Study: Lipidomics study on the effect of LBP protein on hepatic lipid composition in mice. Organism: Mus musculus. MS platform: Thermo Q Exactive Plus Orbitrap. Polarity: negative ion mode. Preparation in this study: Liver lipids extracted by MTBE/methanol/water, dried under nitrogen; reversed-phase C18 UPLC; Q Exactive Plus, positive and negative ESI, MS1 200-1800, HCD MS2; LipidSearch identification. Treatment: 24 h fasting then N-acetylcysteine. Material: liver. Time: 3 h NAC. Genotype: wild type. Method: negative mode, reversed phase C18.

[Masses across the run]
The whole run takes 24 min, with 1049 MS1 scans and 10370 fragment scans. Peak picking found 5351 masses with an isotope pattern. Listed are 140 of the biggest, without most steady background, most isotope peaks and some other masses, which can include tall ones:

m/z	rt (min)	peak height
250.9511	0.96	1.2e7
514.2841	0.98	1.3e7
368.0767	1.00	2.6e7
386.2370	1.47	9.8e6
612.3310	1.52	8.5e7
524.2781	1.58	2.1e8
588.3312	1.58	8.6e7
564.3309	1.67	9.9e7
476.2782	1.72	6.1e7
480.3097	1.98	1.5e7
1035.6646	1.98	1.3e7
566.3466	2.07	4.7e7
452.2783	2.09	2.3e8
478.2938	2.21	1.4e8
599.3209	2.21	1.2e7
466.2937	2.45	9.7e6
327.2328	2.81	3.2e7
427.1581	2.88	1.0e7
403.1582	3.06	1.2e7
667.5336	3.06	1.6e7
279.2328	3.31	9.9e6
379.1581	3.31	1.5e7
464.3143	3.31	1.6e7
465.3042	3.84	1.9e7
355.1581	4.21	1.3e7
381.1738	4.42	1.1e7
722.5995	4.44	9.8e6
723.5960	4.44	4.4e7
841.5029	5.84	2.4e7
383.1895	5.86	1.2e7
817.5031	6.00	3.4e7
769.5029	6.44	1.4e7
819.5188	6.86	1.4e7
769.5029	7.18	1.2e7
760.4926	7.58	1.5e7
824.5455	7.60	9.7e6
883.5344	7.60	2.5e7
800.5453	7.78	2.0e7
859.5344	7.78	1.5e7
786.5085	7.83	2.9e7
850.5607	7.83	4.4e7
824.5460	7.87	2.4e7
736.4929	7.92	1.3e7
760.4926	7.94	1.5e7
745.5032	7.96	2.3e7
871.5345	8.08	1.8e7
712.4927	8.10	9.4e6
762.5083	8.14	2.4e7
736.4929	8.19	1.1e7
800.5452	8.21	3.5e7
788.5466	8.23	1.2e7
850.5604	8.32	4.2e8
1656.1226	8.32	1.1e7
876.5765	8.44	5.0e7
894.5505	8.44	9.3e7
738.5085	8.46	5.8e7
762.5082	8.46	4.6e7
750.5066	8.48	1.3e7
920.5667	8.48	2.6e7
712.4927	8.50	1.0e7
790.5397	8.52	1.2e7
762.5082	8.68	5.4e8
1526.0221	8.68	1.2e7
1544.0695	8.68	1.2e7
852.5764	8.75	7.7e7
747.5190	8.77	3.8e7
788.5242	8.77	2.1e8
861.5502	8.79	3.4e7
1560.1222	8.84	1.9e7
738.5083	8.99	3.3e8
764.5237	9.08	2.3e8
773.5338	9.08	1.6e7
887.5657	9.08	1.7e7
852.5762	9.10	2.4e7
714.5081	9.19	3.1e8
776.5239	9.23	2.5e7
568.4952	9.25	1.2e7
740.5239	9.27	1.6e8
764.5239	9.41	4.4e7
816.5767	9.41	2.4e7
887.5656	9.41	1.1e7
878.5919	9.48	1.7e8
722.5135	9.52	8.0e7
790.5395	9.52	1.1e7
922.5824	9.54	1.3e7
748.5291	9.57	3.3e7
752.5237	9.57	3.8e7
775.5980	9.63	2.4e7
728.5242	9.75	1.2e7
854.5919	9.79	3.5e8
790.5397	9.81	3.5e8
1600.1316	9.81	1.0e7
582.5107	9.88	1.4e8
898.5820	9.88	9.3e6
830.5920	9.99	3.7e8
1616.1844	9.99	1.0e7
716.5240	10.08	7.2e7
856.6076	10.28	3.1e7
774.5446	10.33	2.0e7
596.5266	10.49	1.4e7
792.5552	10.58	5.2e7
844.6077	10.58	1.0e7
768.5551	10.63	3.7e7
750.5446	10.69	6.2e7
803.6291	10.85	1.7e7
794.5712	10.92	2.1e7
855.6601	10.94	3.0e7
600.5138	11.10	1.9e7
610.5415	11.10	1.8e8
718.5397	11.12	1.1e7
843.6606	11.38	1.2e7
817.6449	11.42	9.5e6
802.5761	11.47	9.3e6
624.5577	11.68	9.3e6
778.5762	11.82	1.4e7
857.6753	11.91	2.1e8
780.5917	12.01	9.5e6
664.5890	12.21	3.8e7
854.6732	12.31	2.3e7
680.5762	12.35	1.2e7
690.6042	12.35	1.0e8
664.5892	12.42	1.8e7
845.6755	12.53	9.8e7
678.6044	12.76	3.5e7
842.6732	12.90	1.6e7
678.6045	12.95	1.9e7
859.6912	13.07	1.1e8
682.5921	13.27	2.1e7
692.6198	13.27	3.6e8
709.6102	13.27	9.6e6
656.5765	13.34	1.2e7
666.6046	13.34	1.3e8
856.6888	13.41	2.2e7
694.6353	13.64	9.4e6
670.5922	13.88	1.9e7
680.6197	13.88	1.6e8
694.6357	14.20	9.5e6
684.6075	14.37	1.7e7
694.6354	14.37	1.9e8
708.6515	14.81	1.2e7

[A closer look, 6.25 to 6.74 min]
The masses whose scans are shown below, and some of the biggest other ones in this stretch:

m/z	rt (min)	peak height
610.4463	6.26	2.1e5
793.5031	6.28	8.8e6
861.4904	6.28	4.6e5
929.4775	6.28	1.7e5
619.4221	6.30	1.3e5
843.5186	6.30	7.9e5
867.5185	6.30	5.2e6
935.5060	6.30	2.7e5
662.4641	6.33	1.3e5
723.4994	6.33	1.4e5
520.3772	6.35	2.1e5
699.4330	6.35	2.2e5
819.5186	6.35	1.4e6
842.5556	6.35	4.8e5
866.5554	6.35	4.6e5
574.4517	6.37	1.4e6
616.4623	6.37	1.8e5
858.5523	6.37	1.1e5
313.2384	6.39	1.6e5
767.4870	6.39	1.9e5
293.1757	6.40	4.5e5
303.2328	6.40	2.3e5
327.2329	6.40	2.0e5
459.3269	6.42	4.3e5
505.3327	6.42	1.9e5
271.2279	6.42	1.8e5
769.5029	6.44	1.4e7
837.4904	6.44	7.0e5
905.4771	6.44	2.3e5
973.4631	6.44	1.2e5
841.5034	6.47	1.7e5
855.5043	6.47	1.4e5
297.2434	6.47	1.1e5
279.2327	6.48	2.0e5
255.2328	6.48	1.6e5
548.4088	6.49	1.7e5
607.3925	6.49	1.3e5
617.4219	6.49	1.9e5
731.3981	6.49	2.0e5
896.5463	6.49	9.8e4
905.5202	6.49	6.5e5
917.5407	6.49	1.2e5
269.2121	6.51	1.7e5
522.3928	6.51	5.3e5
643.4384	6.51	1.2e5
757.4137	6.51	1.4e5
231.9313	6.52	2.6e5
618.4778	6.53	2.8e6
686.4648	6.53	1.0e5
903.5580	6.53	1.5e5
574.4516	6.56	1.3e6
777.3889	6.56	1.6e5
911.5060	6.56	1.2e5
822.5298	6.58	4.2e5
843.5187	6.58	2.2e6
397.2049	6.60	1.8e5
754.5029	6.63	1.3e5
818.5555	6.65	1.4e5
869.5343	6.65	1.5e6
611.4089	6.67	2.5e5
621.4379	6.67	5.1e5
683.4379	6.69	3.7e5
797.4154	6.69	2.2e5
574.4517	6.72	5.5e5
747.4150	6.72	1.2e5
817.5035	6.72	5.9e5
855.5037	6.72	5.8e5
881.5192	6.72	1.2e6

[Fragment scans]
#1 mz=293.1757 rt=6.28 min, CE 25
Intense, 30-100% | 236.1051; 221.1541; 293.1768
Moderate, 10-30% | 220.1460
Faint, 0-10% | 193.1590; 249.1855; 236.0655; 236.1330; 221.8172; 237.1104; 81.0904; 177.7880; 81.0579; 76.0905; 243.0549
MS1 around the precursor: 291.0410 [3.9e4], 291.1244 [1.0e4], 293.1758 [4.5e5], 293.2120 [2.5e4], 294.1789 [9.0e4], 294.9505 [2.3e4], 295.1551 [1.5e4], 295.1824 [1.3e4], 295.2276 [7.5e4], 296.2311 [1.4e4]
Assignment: C17H25O4-; most likely C17H26O4 as [M-H]-. No structure assigned. Confidence 0.97.
Structure candidates for C17H26O4 [M-H]-, most likely first:
CC(C)(C)C1=CC(O)(CCC(=O)O)C=C(C(C)(C)C)C1=O, p=0.36
CCOC(=O)C1=CC(O)(C(C)(C)C)C(=O)C(C(C)(C)C)=C1, p=0.04
(3,5-ditert-butyl-4-hydroxyphenyl) 3-hydroxypropanoate, CC(C)(C)c1cc(OC(=O)CCO)cc(C(C)(C)C)c1O, p=0.04
not listed, p=0.56
Peaks:
193.1590 C13H21O- (C4H4O3 lost)
220.1460 C14H20O2-•
221.1541 C14H21O2- (C3H4O2 lost)
236.1051 C13H16O4-•
249.1855 C16H25O2- (CO2 lost)
293.1768 precursor

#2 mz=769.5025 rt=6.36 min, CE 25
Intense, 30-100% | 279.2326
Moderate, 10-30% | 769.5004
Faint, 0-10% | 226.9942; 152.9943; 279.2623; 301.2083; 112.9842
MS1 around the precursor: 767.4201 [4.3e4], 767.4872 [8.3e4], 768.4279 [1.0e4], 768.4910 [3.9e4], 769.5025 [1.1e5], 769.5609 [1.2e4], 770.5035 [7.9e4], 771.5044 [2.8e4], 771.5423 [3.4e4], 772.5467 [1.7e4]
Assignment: Lipid: PG 18:2_18:2 (C42H75O10P, [M-H]-).
Peaks:
279.2326 C18H31O2-
769.5004 precursor

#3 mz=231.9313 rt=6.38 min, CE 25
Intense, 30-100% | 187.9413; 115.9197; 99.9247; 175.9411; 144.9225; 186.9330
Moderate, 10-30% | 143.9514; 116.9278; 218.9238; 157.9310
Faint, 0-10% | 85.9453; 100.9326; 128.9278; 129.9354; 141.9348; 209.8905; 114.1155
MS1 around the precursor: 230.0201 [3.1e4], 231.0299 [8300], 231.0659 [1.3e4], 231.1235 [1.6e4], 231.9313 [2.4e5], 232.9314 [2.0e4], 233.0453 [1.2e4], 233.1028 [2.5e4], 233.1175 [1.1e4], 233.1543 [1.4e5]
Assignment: Reads as inorganic or metal-containing ion. Confidence 0.80.

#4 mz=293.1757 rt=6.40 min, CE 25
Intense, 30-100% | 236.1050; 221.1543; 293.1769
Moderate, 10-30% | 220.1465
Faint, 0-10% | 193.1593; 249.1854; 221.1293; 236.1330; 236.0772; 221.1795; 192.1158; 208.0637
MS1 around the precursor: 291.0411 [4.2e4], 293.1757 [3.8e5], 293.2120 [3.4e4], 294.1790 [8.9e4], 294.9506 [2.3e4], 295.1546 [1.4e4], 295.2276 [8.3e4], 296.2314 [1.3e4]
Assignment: Ion formula C17H25O4-; adduct and structure open. Confidence 1.00.
Peaks:
193.1593 C13H21O- (C4H4O3 lost)
220.1465 C14H20O2-•
221.1543 C14H21O2- (C3H4O2 lost)
236.1050 C13H16O4-•
249.1854 C16H25O2- (CO2 lost)
293.1769 precursor

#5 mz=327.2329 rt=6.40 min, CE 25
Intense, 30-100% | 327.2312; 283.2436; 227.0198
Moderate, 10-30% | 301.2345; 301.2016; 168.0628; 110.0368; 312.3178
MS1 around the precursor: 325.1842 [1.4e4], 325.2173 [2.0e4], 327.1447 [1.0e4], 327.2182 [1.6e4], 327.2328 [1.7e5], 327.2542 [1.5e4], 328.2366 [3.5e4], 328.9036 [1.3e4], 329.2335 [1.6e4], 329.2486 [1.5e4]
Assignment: Ion formula probably C22H31O2-. Possibly formed in the source.

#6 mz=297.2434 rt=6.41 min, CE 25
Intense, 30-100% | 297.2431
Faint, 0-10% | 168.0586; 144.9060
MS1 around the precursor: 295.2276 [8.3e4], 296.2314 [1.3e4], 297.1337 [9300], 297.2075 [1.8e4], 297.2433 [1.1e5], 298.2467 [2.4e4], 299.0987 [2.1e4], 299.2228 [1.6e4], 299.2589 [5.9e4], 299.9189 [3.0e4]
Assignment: Ion formula probably C18H33O3-. This ion alone may not settle the call.

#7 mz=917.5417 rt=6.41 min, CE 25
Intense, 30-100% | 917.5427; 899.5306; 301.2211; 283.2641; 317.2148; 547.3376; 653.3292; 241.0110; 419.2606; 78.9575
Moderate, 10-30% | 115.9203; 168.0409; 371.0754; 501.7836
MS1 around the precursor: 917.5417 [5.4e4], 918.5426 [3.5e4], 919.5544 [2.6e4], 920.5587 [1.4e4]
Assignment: Ion formula probably C47H82O15P-.

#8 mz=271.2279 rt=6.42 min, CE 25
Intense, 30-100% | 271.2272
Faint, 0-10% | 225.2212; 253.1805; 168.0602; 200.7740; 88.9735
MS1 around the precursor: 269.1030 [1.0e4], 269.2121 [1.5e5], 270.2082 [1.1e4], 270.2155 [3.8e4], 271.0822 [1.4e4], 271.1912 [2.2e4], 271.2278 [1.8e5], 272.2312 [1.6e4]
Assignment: Ion formula C16H31O3-; adduct and structure open.

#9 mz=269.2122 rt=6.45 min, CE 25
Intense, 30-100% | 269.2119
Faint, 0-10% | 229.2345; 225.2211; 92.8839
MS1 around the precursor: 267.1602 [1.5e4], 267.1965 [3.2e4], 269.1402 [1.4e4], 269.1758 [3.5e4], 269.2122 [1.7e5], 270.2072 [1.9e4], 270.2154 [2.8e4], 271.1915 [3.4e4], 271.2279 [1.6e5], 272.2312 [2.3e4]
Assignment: Ion formula probably C16H29O3-.

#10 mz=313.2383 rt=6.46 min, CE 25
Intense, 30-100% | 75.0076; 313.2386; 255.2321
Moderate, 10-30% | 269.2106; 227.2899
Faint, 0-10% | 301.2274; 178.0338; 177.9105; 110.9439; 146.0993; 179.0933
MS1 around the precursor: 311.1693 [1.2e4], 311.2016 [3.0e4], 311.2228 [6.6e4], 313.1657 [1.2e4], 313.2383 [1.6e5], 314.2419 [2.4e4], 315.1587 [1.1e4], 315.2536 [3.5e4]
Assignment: Ion formula probably C18H33O4-. A better scan would help confirm this.

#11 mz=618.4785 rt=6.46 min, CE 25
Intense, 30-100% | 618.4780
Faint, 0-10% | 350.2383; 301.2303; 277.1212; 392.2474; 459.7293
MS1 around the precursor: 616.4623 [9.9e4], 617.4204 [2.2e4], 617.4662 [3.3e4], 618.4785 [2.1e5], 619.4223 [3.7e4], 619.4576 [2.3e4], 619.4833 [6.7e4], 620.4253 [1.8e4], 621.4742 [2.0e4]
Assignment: Ion formula probably C34H68NO6S-. A better scan would help confirm this.

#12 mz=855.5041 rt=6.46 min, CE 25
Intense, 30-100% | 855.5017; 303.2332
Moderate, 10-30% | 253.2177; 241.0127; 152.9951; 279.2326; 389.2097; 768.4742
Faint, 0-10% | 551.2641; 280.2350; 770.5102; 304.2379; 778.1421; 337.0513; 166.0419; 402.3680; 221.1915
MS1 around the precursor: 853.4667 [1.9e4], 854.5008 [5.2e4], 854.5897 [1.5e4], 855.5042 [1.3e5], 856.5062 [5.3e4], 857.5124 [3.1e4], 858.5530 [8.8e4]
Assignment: phosphatidylinositol; PI 16:1_20:4; C45H77O13P; [M-H]-.
Peaks:
152.9951 C3H6O5P-
221.1915 C15H25O-
241.0127 C6H10O8P-
253.2177 C16H29O2-
279.2326 C18H31O2-
303.2332 C20H31O2-
389.2097 C19H34O6P-
770.5102 C42H75O10P-•
855.5017 precursor

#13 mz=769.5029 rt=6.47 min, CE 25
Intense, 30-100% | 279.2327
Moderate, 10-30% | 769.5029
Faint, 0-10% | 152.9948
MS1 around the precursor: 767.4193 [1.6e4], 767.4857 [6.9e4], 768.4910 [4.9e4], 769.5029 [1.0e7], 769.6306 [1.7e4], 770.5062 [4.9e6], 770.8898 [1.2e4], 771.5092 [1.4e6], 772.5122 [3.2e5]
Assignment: C42H74O10P-; most likely C42H75O10P as [M-H]-. No structure assigned. Confidence 0.98. Class: Glycerophospholipids.
Peaks:
279.2327 C18H31O2-
769.5029 precursor

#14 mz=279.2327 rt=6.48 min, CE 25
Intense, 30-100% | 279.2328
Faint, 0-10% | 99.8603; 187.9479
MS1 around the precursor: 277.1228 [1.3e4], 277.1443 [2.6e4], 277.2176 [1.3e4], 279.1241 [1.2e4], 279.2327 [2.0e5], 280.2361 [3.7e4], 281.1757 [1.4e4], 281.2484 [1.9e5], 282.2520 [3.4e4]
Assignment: Ion formula probably C18H31O2-. A better scan would help confirm this.

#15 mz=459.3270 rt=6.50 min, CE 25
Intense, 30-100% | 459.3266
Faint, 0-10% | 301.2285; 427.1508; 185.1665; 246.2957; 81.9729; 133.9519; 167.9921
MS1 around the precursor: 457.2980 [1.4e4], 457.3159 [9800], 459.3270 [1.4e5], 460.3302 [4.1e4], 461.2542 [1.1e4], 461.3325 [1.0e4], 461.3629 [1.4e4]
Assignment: Ion formula probably C32H43O2-. This ion alone may not settle the call.

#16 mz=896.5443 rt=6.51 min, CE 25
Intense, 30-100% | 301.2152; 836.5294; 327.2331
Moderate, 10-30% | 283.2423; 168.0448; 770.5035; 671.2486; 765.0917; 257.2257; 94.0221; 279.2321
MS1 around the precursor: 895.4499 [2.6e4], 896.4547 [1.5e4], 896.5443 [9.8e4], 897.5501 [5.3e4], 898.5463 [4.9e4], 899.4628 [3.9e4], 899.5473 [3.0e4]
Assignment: Ion formula C51H79NO10P-; adduct and structure open.

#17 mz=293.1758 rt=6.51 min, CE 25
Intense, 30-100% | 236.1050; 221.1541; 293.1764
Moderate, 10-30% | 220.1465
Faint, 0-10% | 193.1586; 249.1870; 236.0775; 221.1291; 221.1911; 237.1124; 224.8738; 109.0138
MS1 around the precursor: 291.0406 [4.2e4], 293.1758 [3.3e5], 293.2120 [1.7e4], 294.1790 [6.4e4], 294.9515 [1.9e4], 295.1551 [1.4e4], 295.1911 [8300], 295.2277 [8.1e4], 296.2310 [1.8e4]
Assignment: Ion formula C17H25O4-; adduct and structure open. Confidence 1.00.
Peaks:
220.1465 C14H20O2-•
221.1541 C14H21O2- (C3H4O2 lost)
236.1050 C13H16O4-•
293.1764 precursor

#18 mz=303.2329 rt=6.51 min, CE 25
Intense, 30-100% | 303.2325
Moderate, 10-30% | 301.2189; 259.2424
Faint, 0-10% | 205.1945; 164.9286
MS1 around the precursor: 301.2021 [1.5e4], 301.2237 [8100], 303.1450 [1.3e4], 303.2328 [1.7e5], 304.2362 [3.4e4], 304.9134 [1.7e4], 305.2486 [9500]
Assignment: Ion formula C20H31O2-; adduct and structure open.

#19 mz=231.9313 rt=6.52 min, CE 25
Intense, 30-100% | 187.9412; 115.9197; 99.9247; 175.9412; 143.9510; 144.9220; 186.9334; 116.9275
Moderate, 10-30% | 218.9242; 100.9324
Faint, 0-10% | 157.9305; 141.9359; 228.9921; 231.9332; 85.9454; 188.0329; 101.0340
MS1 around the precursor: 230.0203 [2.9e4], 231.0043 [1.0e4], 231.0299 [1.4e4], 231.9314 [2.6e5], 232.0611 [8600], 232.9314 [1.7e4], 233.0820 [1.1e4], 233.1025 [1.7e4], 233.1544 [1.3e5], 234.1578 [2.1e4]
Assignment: Reads as inorganic or metal-containing ion. Confidence 0.80.

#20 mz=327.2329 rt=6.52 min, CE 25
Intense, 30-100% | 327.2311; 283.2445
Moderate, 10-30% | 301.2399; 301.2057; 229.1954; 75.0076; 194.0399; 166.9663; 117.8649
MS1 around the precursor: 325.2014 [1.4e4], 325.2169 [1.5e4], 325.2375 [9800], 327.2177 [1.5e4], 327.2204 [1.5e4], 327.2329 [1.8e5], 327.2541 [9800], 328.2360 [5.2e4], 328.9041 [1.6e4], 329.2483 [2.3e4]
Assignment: Ion formula C22H31O2-; adduct and structure open. A better scan would help confirm this.

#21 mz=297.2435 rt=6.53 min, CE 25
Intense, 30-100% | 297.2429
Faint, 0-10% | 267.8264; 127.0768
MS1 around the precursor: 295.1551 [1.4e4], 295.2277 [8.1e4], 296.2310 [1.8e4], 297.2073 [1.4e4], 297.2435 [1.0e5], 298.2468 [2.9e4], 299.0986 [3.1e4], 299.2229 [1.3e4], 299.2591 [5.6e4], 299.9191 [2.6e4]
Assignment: Ion formula probably C18H33O3-. A better scan would help confirm this.

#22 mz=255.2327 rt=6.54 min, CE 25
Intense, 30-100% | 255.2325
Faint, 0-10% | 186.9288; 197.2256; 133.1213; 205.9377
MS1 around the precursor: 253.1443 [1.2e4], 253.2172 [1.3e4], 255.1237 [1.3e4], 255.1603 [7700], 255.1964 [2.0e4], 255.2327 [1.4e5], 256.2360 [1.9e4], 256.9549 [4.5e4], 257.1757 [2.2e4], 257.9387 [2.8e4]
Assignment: Reads as inorganic or metal-containing ion. A better scan would help confirm this. Confidence 0.78.

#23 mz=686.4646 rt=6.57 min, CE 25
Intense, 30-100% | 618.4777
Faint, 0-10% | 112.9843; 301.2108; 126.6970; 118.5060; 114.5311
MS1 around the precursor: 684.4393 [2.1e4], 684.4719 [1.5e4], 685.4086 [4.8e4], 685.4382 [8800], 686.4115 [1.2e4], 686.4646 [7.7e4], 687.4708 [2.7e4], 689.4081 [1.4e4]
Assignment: C35H69NNaO8S-; most likely C34H69NO6S as [M-H+HCOONa]-. No structure assigned. This ion alone may not settle the call. Confidence 0.75.
Peaks:
618.4777 C34H68NO6S- (CHNaO2 lost)

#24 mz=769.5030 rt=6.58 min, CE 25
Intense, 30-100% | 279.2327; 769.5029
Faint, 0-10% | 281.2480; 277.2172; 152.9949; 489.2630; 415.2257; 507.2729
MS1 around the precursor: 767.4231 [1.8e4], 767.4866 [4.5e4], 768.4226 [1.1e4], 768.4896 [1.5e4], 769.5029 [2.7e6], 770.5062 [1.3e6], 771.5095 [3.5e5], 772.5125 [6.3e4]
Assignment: [M-H]- of PG 18:2_18:2, C42H75O10P (rule-based lipid annotation).
Peaks:
279.2327 C18H31O2-
281.2480 C18H33O2-
769.5029 precursor

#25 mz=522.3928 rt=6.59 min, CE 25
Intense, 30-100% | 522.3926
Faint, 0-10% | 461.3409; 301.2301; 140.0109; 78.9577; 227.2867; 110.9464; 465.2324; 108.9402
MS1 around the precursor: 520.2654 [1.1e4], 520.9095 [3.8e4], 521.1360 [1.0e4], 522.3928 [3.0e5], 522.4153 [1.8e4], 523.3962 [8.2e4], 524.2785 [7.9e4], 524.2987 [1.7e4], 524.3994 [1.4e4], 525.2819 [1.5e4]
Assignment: Ion formula probably C27H57NO6P-. Confidence 0.86.
Structure candidates for C27H58NO6P [M-H]-, most likely first:
Edelfosine, CCCCCCCCCCCCCCCCCCOCC(COP(=O)([O-])OCC[N+](C)(C)C)OC, p=0.15
not listed, p=0.85
Peaks:
140.0109 C2H7NO4P-
461.3409 C25H50O5P- (C2H7NO lost)
522.3926 precursor

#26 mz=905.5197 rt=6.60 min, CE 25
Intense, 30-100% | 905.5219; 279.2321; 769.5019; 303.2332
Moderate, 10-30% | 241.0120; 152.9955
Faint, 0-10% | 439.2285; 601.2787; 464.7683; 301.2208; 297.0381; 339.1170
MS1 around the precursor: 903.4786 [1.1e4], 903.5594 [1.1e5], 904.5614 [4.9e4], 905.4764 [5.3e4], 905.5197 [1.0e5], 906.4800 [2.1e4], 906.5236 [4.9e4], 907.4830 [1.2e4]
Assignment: PI 20:4_20:4, C49H79O13P, [M-H]-; phosphatidylinositol by its class-specific fragments.
Peaks:
152.9955 C3H6O5P-
241.0120 C6H10O8P-
279.2321 C18H31O2-
297.0381 C9H14O9P-
303.2332 C20H31O2-
339.1170 C27H15-
439.2285 C30H31O3-
601.2787 C29H46O11P-
769.5019 C42H74O10P- (C7H4O3 lost)
905.5219 precursor

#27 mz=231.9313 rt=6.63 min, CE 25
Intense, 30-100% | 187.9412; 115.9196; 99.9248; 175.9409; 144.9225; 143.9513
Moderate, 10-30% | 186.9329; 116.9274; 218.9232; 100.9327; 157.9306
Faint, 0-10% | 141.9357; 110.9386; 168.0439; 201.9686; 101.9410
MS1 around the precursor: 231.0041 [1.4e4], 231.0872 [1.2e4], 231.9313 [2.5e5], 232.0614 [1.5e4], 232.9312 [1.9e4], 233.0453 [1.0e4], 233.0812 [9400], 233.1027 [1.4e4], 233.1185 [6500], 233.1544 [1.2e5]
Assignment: Reads as inorganic or metal-containing ion. Confidence 0.80.

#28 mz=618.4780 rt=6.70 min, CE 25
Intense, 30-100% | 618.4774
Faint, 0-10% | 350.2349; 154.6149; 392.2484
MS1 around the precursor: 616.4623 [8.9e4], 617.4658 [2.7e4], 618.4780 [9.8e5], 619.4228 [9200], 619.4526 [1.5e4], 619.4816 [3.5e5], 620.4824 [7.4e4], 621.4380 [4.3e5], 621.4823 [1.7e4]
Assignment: Comes out with scan 23, and together they fit one molecule, C34H69NO6S, as [M-H+HCOONa]- there and [M-H]- here. That would make the ion C34H68NO6S-.

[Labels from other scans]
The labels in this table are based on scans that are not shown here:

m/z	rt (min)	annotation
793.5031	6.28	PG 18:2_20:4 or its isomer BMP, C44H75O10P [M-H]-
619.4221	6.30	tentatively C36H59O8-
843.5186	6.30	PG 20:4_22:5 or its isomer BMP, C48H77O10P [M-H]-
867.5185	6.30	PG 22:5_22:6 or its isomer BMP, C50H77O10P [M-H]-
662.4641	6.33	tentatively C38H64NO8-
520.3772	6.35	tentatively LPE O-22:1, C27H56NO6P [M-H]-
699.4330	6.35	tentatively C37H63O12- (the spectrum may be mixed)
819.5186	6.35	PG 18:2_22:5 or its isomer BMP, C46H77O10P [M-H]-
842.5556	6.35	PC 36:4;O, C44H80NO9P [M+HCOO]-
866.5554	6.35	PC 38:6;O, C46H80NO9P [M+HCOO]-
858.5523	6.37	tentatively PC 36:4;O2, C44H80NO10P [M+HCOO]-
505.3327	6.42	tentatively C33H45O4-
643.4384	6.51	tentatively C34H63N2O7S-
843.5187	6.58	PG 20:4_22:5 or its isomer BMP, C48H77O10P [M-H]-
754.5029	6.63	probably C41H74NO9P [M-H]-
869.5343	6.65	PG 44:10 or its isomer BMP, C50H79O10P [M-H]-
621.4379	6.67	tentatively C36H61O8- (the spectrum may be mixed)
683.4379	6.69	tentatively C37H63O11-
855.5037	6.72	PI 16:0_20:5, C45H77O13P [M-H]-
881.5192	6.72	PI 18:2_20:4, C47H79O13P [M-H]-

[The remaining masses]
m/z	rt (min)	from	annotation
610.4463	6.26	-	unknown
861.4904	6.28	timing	probably [M-H+HCOONa]- of the molecule that gives 793.5031 (PG 18:2_20:4 or its isomer BMP)
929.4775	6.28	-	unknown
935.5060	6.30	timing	probably [M-H+HCOONa]- of the molecule that gives 867.5185 (PG 22:5_22:6 or its isomer BMP)
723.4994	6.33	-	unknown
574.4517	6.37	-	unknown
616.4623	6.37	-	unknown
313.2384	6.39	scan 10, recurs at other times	tentatively C18H33O4- (perhaps background, or a peak's tail)
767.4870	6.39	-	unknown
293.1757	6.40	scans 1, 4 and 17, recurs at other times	probably C17H26O4 [M-H]- (perhaps background, or a peak's tail)
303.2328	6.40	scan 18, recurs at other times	probably C20H31O2- (perhaps background, or a peak's tail)
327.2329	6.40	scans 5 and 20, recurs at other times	tentatively C22H31O2- (perhaps background, or a peak's tail)
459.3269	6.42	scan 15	tentatively C32H43O2-
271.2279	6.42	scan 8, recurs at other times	probably C16H31O3- (perhaps background, or a peak's tail)
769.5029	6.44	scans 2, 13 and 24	PG 18:2_18:2 or its isomer BMP, C42H75O10P [M-H]-
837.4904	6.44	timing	probably [M-H+HCOONa]- of the molecule that gives 769.5029 (PG 18:2_18:2 or its isomer BMP)
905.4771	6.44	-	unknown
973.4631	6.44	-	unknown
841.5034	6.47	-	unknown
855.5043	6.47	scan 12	PI 16:1_20:4, C45H77O13P [M-H]-
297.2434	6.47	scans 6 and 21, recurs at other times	tentatively C18H33O3- (perhaps background, or a peak's tail)
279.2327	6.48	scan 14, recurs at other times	tentatively C18H31O2- (perhaps background, or a peak's tail)
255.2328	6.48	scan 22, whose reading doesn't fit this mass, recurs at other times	unknown (perhaps background, or a peak's tail)
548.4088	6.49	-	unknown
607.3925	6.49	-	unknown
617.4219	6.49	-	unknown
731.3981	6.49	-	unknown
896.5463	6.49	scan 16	probably C51H79NO10P-
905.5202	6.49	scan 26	PI 20:4_20:4, C49H79O13P [M-H]-
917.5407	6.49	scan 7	tentatively C47H82O15P-
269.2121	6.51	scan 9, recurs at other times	tentatively C16H29O3- (perhaps background, or a peak's tail)
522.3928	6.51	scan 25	tentatively C27H57NO6P-
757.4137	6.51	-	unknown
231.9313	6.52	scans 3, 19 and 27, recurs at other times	probably an inorganic or metal-containing ion (perhaps background, or a peak's tail)
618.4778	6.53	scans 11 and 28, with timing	probably [M-H]- of the molecule that gives 686.4648 (C34H69NO6S)
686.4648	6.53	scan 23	probably C34H69NO6S [M-H+HCOONa]-
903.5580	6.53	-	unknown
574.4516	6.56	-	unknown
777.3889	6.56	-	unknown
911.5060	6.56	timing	probably [M-H+HCOONa]- of the molecule that gives 843.5187 (PG 20:4_22:5 or its isomer BMP)
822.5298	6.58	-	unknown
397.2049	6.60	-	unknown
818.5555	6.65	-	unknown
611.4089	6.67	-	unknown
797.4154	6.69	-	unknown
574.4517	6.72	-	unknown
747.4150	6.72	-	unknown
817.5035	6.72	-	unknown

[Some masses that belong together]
- At 6.28 min, 2 masses probably come from one molecule, PG 18:2_20:4 or its isomer BMP (C44H75O10P): 793.5031 [M-H]- and 861.4904 [M-H+HCOONa]-.
- At 6.30 min, 2 masses probably come from one molecule, PG 22:5_22:6 or its isomer BMP (C50H77O10P): 867.5185 [M-H]- and 935.5060 [M-H+HCOONa]-.
- At 6.44 min, 2 masses probably come from one molecule, PG 18:2_18:2 or its isomer BMP (C42H75O10P): 769.5029 [M-H]- and 837.4904 [M-H+HCOONa]-.
- At 6.53 min, 2 masses probably come from one molecule, C34H69NO6S: 686.4648 [M-H+HCOONa]- and 618.4778 [M-H]-.
- At 6.58 min, 2 masses probably come from one molecule, PG 20:4_22:5 or its isomer BMP (C48H77O10P): 843.5187 [M-H]- and 911.5060 [M-H+HCOONa]-.